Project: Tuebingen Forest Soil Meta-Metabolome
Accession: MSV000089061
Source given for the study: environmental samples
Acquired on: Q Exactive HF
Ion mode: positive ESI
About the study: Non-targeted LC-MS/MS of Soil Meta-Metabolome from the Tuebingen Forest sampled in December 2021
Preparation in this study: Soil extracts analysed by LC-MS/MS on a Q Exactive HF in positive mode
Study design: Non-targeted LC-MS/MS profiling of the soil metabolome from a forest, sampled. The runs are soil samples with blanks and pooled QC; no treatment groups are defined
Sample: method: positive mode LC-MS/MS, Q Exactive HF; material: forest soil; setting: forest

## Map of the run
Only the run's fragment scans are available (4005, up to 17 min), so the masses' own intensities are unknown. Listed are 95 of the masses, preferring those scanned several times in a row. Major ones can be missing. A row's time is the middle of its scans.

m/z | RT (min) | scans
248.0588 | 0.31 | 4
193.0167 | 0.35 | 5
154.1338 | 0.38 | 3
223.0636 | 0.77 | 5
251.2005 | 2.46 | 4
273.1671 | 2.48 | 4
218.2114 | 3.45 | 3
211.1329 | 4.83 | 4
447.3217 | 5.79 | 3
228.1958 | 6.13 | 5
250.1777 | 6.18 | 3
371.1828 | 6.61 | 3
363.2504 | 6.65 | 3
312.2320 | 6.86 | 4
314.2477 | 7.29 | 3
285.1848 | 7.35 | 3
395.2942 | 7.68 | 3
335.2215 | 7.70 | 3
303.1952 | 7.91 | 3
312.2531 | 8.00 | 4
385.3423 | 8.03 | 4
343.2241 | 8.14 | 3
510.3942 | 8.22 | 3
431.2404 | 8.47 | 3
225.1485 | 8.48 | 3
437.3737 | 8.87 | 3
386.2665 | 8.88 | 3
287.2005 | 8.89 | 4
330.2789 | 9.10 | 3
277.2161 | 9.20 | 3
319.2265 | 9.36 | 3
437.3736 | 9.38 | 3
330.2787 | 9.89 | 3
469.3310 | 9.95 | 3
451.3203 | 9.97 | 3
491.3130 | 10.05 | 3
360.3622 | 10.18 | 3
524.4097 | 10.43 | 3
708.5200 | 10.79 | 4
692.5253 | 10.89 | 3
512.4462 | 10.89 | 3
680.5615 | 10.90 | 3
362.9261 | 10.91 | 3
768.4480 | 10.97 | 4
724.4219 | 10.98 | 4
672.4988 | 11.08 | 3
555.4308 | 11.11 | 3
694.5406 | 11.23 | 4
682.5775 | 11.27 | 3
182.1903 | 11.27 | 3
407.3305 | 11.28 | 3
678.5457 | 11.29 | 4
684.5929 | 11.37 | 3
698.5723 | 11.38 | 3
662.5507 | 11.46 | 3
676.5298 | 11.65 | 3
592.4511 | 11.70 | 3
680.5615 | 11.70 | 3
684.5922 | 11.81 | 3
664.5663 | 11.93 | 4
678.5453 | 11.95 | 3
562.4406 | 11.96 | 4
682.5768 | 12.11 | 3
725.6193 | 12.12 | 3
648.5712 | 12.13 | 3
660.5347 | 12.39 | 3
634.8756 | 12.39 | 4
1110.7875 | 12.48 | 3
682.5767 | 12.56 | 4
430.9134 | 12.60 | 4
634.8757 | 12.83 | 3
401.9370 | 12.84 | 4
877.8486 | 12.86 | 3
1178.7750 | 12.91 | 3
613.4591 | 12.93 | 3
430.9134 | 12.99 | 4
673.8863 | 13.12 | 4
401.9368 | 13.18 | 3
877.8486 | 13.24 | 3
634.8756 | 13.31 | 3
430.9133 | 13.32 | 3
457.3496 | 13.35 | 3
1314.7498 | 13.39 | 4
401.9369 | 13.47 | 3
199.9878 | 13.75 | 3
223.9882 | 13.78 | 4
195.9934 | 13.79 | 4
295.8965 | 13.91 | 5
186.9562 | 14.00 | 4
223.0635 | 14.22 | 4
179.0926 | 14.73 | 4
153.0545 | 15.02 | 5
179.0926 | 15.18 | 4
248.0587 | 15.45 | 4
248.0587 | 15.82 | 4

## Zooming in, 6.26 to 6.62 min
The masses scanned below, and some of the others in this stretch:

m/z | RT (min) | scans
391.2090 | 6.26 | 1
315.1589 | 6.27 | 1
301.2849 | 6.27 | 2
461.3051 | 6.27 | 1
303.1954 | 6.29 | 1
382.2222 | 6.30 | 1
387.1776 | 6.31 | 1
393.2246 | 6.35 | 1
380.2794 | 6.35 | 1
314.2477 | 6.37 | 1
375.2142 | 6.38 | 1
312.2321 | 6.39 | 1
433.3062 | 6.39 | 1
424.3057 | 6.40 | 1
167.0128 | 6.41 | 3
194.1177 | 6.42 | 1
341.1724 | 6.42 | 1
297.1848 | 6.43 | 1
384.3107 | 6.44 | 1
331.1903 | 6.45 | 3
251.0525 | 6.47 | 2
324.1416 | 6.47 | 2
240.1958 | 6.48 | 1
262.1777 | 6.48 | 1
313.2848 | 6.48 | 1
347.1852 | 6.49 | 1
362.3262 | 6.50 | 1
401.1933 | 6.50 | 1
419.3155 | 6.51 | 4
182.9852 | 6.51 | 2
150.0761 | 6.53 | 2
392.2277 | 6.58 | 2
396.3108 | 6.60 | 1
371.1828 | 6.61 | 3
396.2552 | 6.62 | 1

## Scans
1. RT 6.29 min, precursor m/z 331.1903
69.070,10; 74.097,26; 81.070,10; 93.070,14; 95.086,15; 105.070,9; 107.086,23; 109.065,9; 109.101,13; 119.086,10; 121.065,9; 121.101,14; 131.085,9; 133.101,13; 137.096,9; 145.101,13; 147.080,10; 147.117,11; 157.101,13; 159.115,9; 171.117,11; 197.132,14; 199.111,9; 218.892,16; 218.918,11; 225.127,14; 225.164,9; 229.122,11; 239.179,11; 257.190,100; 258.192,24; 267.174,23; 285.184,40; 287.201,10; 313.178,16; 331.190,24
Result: C20H27O4+; most likely C20H26O4 as [M+H]+. No structure assigned.
Annotated peaks: 331.190 C20H27O4+ precursor; 287.201 C19H27O2+ (CO2 lost); 285.184 C19H25O2+ (CH2O2 lost); 267.174 C19H23O+ (CH2O2 + H2O lost); 257.190 C18H25O+ (C2H2O3 lost); 239.179 C18H23+ (C2H4O4 lost); 229.122 C15H17O2+; 225.164 C17H21+; 225.127 C16H17O+; 199.111 C14H15O+; 197.132 C15H17+; 171.117 C13H15+; 157.101 C12H13+; 147.117 C11H15+; 147.080 C10H11O+; 145.101 C11H13+; 137.096 C9H13O+; 131.085 C10H11+; 121.065 C8H9O+; 119.086 C9H11+; 109.101 C8H13+; 109.065 C7H9O+; 107.086 C8H11+; 105.070 C8H9+; 95.086 C7H11+; 93.070 C7H9+; 81.070 C6H9+; 69.070 C5H9+
Possible structures for C20H26O4 [M+H]+ (probability): Sarcostolide C, CC1=CC(=O)CC2=CC(OC2=O)C(C(C)C)CC(=O)C(C)=CCC1, p=8%; CC(C)C1=CC2(O)CCC3C4(C)CCCC3(C(=O)OC4)C2=CC1=O, p=8%; CC1C=C2C(=O)C3C(=O)OC4C(C(C)C)CC(=O)C(C)(C2CC1)C34, p=4%; something else, p=80%

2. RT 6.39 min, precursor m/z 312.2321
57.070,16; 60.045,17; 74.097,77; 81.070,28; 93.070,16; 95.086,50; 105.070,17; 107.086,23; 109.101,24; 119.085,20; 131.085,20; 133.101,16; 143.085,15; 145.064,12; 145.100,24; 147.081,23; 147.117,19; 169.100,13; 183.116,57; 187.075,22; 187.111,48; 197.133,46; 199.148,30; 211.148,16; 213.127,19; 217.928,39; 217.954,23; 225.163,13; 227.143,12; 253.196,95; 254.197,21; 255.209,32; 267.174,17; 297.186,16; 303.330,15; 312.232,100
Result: Ion formula probably C21H30NO+.
Annotated peaks: 312.232 C21H30NO+ precursor; 253.196 C19H25+ (C2H5NO lost); 227.143 C16H19O+ (C5H11N lost); 211.148 C16H19+; 199.148 C15H19+; 197.133 C15H17+; 187.111 C13H15O+; 183.116 C14H15+; 147.117 C11H15+; 147.081 C10H11O+; 145.100 C11H13+; 143.085 C11H11+; 131.085 C10H11+; 119.085 C9H11+; 109.101 C8H13+; 107.086 C8H11+; 105.070 C8H9+; 95.086 C7H11+; 93.070 C7H9+; 81.070 C6H9+; 74.097 C4H12N+; 60.045 C2H6NO+; 57.070 C4H9+
Possible structures (probability): Golexanolone, C#CC1(O)CCC2(C)C(CCC3C4CCC(=NO)C4(C)CCC32)C1 as [M+H-H2O]+, p=6%; CC12CCC(O)CC1=CCC1C2CCC2(C)C(C#N)C3CC3C12 as [M+H]+, p=4%; something else, p=90%

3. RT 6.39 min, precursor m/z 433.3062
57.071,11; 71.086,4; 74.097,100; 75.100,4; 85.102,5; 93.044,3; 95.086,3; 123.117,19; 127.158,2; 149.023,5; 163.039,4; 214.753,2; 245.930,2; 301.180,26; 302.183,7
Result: Ion formula probably C25H41N2O4+. Another ion of the same compound would help confirm this.
Annotated peaks: 301.180 C19H25O3+; 149.023 C8H5O3+; 123.117 C9H15+; 85.102 C6H13+; 74.097 C4H12N+; 57.071 C4H9+

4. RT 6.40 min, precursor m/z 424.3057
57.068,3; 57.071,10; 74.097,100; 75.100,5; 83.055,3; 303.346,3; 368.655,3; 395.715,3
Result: Ion formula probably C24H42NO5+.
Annotated peaks: 74.097 C4H12N+; 57.071 C4H9+

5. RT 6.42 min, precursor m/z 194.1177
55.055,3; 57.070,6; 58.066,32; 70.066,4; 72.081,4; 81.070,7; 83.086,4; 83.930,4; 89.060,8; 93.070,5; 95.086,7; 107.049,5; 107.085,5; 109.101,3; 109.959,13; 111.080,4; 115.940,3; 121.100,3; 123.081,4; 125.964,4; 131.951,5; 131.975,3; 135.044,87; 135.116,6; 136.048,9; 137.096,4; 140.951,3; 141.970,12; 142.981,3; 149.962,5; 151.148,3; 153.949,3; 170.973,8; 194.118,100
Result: The ion is C11H16NO2+.
Annotated peaks: 194.118 C11H16NO2+ precursor; 137.096 C9H13O+ (C2H3NO lost); 135.044 C8H7O2+ (C3H9N lost); 123.081 C8H11O+ (C3H5NO lost); 111.080 C7H11O+ (C4H5NO lost); 107.085 C8H11+ (C3H5NO2 lost); 107.049 C7H7O+ (C4H9NO lost); 95.086 C7H11+ (C4H5NO2 lost); 93.070 C7H9+; 83.086 C6H11+; 81.070 C6H9+; 72.081 C4H10N+; 70.066 C4H8N+; 58.066 C3H8N+; 57.070 C4H9+

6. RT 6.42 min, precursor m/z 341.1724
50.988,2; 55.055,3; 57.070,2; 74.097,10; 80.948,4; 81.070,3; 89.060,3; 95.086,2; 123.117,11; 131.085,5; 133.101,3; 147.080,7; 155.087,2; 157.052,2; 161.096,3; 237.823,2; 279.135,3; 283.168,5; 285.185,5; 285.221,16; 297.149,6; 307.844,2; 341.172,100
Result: The ion is C19H26NaO4+. Another ion of the same compound would help confirm this.
Annotated peaks: 341.172 C19H26NaO4+ precursor; 283.168 C17H24NaO2+ (C2H2O2 lost); 279.135 C17H20NaO2+ (C2H6O2 lost); 161.096 C11H13O+; 155.087 C12H11+; 147.080 C10H11O+; 131.085 C10H11+; 123.117 C9H15+; 95.086 C7H11+; 81.070 C6H9+; 57.070 C4H9+; 55.055 C4H7+

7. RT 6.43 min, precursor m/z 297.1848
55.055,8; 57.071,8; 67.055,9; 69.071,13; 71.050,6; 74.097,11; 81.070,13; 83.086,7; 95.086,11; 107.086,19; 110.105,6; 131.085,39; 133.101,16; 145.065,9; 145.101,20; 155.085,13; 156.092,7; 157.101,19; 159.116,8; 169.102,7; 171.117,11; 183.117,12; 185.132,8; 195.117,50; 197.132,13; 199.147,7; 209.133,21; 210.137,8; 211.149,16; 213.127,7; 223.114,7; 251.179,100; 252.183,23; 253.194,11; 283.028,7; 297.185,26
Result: The ion is C20H25O2+.
Annotated peaks: 297.185 C20H25O2+ precursor; 251.179 C19H23+ (CH2O2 lost); 211.149 C16H19+ (C4H6O2 lost); 209.133 C16H17+ (C4H8O2 lost); 197.132 C15H17+; 195.117 C15H15+; 185.132 C14H17+; 183.117 C14H15+; 171.117 C13H15+; 169.102 C13H13+; 159.116 C12H15+; 157.101 C12H13+; 155.085 C12H11+; 145.101 C11H13+; 145.065 C10H9O+; 131.085 C10H11+; 107.086 C8H11+; 95.086 C7H11+; 83.086 C6H11+; 81.070 C6H9+; 71.050 C4H7O+; 69.071 C5H9+; 67.055 C5H7+; 57.071 C4H9+; 55.055 C4H7+

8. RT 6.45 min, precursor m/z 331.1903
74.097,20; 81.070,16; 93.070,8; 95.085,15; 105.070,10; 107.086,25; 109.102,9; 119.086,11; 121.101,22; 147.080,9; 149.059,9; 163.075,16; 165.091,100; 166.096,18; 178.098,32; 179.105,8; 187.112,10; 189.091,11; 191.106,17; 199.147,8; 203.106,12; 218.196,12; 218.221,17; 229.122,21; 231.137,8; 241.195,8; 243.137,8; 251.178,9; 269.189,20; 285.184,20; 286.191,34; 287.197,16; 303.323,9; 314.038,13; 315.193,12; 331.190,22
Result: The ion is C20H27O4+.
Annotated peaks: 331.190 C20H27O4+ precursor; 241.195 C18H25+ (C2H2O4 lost); 229.122 C15H17O2+; 203.106 C13H15O2+; 191.106 C12H15O2+; 189.091 C12H13O2+; 187.112 C13H15O+; 178.098 C11H14O2+•; 165.091 C10H13O2+; 163.075 C10H11O2+; 149.059 C9H9O2+; 147.080 C10H11O+; 119.086 C9H11+; 109.102 C8H13+; 107.086 C8H11+; 105.070 C8H9+; 95.085 C7H11+; 93.070 C7H9+; 81.070 C6H9+

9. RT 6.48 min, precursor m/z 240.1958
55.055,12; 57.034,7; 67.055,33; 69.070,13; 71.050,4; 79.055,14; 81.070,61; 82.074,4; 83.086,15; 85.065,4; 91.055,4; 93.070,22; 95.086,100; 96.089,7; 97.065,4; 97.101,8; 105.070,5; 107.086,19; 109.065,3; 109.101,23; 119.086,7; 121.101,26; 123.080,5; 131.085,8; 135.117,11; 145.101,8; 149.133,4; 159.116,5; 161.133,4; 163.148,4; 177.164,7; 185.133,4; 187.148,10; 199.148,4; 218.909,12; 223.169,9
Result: The ion is C14H26NO2+.
Annotated peaks: 223.169 C14H23O2+ (NH3 lost); 187.148 C14H19+ (2 H2O + NH3 lost); 177.164 C13H21+ (CH5NO2 lost); 161.133 C12H17+; 159.116 C12H15+; 145.101 C11H13+; 131.085 C10H11+; 123.080 C8H11O+; 119.086 C9H11+; 109.101 C8H13+; 107.086 C8H11+; 105.070 C8H9+; 97.101 C7H13+; 97.065 C6H9O+; 95.086 C7H11+; 93.070 C7H9+; 85.065 C5H9O+; 83.086 C6H11+; 81.070 C6H9+; 79.055 C6H7+; 71.050 C4H7O+; 69.070 C5H9+; 67.055 C5H7+; 57.034 C3H5O+; 55.055 C4H7+

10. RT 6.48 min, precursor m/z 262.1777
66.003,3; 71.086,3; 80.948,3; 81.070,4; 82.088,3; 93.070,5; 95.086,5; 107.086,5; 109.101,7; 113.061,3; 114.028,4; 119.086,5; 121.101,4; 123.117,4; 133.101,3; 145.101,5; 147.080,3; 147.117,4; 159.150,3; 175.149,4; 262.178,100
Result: The ion is C14H25NNaO2+. Another ion of the same compound would help confirm this.
Annotated peaks: 262.178 C14H25NNaO2+ precursor; 175.149 C13H19+; 147.117 C11H15+; 145.101 C11H13+; 123.117 C9H15+; 119.086 C9H11+; 109.101 C8H13+; 107.086 C8H11+; 95.086 C7H11+; 93.070 C7H9+; 81.070 C6H9+; 71.086 C5H11+

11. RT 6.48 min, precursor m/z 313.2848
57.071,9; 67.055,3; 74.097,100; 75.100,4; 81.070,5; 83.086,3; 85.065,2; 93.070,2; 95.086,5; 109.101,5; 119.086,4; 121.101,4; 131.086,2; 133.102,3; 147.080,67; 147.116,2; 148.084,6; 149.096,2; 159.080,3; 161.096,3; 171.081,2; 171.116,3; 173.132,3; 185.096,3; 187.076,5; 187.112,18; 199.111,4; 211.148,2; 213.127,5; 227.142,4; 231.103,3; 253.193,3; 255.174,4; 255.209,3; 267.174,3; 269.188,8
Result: Ion formula probably C18H37N2O2+. Another ion of the same compound would help confirm this.
Annotated peaks: 147.080 C10H11O+; 119.086 C9H11+; 109.101 C8H13+; 95.086 C7H11+; 81.070 C6H9+; 74.097 C4H12N+; 57.071 C4H9+

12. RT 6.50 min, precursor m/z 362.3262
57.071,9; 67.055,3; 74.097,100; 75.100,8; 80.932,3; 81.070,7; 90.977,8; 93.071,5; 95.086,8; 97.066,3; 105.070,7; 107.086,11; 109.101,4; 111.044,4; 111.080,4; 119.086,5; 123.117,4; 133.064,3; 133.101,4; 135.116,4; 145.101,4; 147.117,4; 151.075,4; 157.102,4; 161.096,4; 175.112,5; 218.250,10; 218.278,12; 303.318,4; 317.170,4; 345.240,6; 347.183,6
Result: Ion formula probably C20H44NO4+.
Annotated peaks: 147.117 C11H15+; 145.101 C11H13+; 119.086 C9H11+; 111.080 C7H11O+; 107.086 C8H11+; 105.070 C8H9+; 95.086 C7H11+; 93.071 C7H9+; 81.070 C6H9+; 74.097 C4H12N+; 57.071 C4H9+

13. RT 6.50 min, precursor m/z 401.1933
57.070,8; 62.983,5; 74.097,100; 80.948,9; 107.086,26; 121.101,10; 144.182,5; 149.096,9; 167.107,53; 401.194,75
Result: The ion is C21H30NaO6+. Another ion of the same compound would help confirm this.

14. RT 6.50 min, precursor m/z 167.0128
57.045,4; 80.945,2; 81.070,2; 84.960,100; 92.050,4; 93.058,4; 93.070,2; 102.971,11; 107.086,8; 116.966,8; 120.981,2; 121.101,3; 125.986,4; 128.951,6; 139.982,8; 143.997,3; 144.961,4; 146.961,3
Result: Likely calcium adduct ion: CaC5H7N2O2+.

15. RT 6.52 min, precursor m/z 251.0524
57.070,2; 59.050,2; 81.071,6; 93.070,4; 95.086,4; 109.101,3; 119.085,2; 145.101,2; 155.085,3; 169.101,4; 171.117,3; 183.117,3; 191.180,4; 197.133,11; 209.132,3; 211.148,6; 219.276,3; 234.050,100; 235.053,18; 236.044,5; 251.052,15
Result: Ion formula probably C10H12NaO6+.
Annotated peaks: 251.052 C10H12NaO6+ precursor; 234.050 C10H11NaO5+•; 81.071 C6H9+

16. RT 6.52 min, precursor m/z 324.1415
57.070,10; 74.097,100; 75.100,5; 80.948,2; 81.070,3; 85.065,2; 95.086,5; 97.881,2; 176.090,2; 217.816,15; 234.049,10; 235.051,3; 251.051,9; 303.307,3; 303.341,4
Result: Ion formula probably C14H23NNaO6+. The call may need more than this one scan.
Annotated peaks: 95.086 C7H11+; 74.097 C4H12N+; 57.070 C4H9+

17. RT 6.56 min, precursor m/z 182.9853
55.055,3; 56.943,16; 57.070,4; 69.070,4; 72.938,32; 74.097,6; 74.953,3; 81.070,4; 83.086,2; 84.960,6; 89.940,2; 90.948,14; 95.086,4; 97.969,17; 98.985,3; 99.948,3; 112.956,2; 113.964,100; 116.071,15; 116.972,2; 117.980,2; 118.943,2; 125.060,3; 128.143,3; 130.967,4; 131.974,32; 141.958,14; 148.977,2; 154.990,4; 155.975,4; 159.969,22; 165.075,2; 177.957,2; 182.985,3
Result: Likely inorganic or metal-containing ion.

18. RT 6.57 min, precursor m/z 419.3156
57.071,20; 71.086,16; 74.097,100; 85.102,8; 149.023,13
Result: The ion is C26H43O4+. Much of the strong signal is not assigned to this ion.

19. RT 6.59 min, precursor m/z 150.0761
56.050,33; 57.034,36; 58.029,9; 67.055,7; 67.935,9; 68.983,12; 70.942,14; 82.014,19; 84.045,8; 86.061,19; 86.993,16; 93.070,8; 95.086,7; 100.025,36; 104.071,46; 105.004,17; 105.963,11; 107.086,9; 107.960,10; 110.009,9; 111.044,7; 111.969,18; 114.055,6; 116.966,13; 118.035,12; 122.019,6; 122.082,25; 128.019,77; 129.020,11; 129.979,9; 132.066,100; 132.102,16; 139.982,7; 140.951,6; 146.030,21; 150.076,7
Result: C5H12NO4+; most likely C5H11NO4 as [M+H]+. No structure assigned.
Annotated peaks: 150.076 C5H12NO4+ precursor; 132.066 C5H10NO3+ (H2O lost); 122.082 C4H12NO3+ (CO lost); 114.055 C5H8NO2+ (2 H2O lost); 104.071 C4H10NO2+ (CH2O2 lost); 86.061 C4H8NO+ (CH2O2 + H2O lost); 84.045 C4H6NO+; 58.029 C2H4NO+ (C3H8O3 lost); 57.034 C3H5O+ (C2H7NO3 lost); 56.050 C3H6N+ (C2H6O4 lost)

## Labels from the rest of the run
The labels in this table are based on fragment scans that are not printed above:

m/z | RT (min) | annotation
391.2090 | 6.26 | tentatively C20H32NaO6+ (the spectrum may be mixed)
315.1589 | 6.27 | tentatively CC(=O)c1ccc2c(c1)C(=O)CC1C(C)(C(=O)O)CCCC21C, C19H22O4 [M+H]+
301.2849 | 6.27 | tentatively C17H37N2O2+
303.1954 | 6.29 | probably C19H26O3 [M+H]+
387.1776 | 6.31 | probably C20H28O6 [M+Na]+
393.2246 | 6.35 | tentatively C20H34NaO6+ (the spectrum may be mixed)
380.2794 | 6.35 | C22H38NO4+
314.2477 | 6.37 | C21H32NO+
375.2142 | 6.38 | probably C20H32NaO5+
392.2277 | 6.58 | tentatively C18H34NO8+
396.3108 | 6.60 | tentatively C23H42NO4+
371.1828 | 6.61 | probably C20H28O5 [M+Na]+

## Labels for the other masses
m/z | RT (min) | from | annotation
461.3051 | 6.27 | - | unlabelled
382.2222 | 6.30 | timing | probably [M+NH4]+ of the molecule that gives 387.1776 (C20H28O6)
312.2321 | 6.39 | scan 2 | tentatively C21H30NO+
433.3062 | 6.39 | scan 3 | tentatively C25H41N2O4+
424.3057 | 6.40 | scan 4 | tentatively C24H42NO5+
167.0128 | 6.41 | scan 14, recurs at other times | probably a calcium adduct ion (perhaps background, or a peak's tail)
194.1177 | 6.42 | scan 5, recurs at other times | C11H16NO2+ (perhaps background, or a peak's tail)
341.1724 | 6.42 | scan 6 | probably C19H26NaO4+
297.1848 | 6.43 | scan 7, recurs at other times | C20H25O2+ (perhaps background, or a peak's tail)
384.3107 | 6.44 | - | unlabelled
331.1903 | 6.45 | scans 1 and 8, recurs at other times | probably C20H26O4 [M+H]+ (perhaps background, or a peak's tail)
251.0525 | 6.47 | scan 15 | tentatively C10H12NaO6+
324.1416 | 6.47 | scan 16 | tentatively C14H23NNaO6+
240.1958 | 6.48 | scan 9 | C14H26NO2+
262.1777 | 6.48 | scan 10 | probably C14H25NNaO2+
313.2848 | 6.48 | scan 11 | tentatively C18H37N2O2+
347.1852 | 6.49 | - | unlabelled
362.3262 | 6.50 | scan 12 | tentatively C20H44NO4+
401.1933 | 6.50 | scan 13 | probably C21H30NaO6+
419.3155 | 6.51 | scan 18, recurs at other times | probably C26H43O4+ (the spectrum may be mixed) (perhaps background, or a peak's tail)
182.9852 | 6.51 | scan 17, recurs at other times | probably an inorganic or metal-containing ion (perhaps background, or a peak's tail)
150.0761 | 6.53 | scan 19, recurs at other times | probably C5H11NO4 [M+H]+ (perhaps background, or a peak's tail)
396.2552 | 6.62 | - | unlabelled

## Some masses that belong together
- At 6.31 min, 2 masses probably come from one molecule, C20H28O6: 387.1776 [M+Na]+ and 382.2222 [M+NH4]+.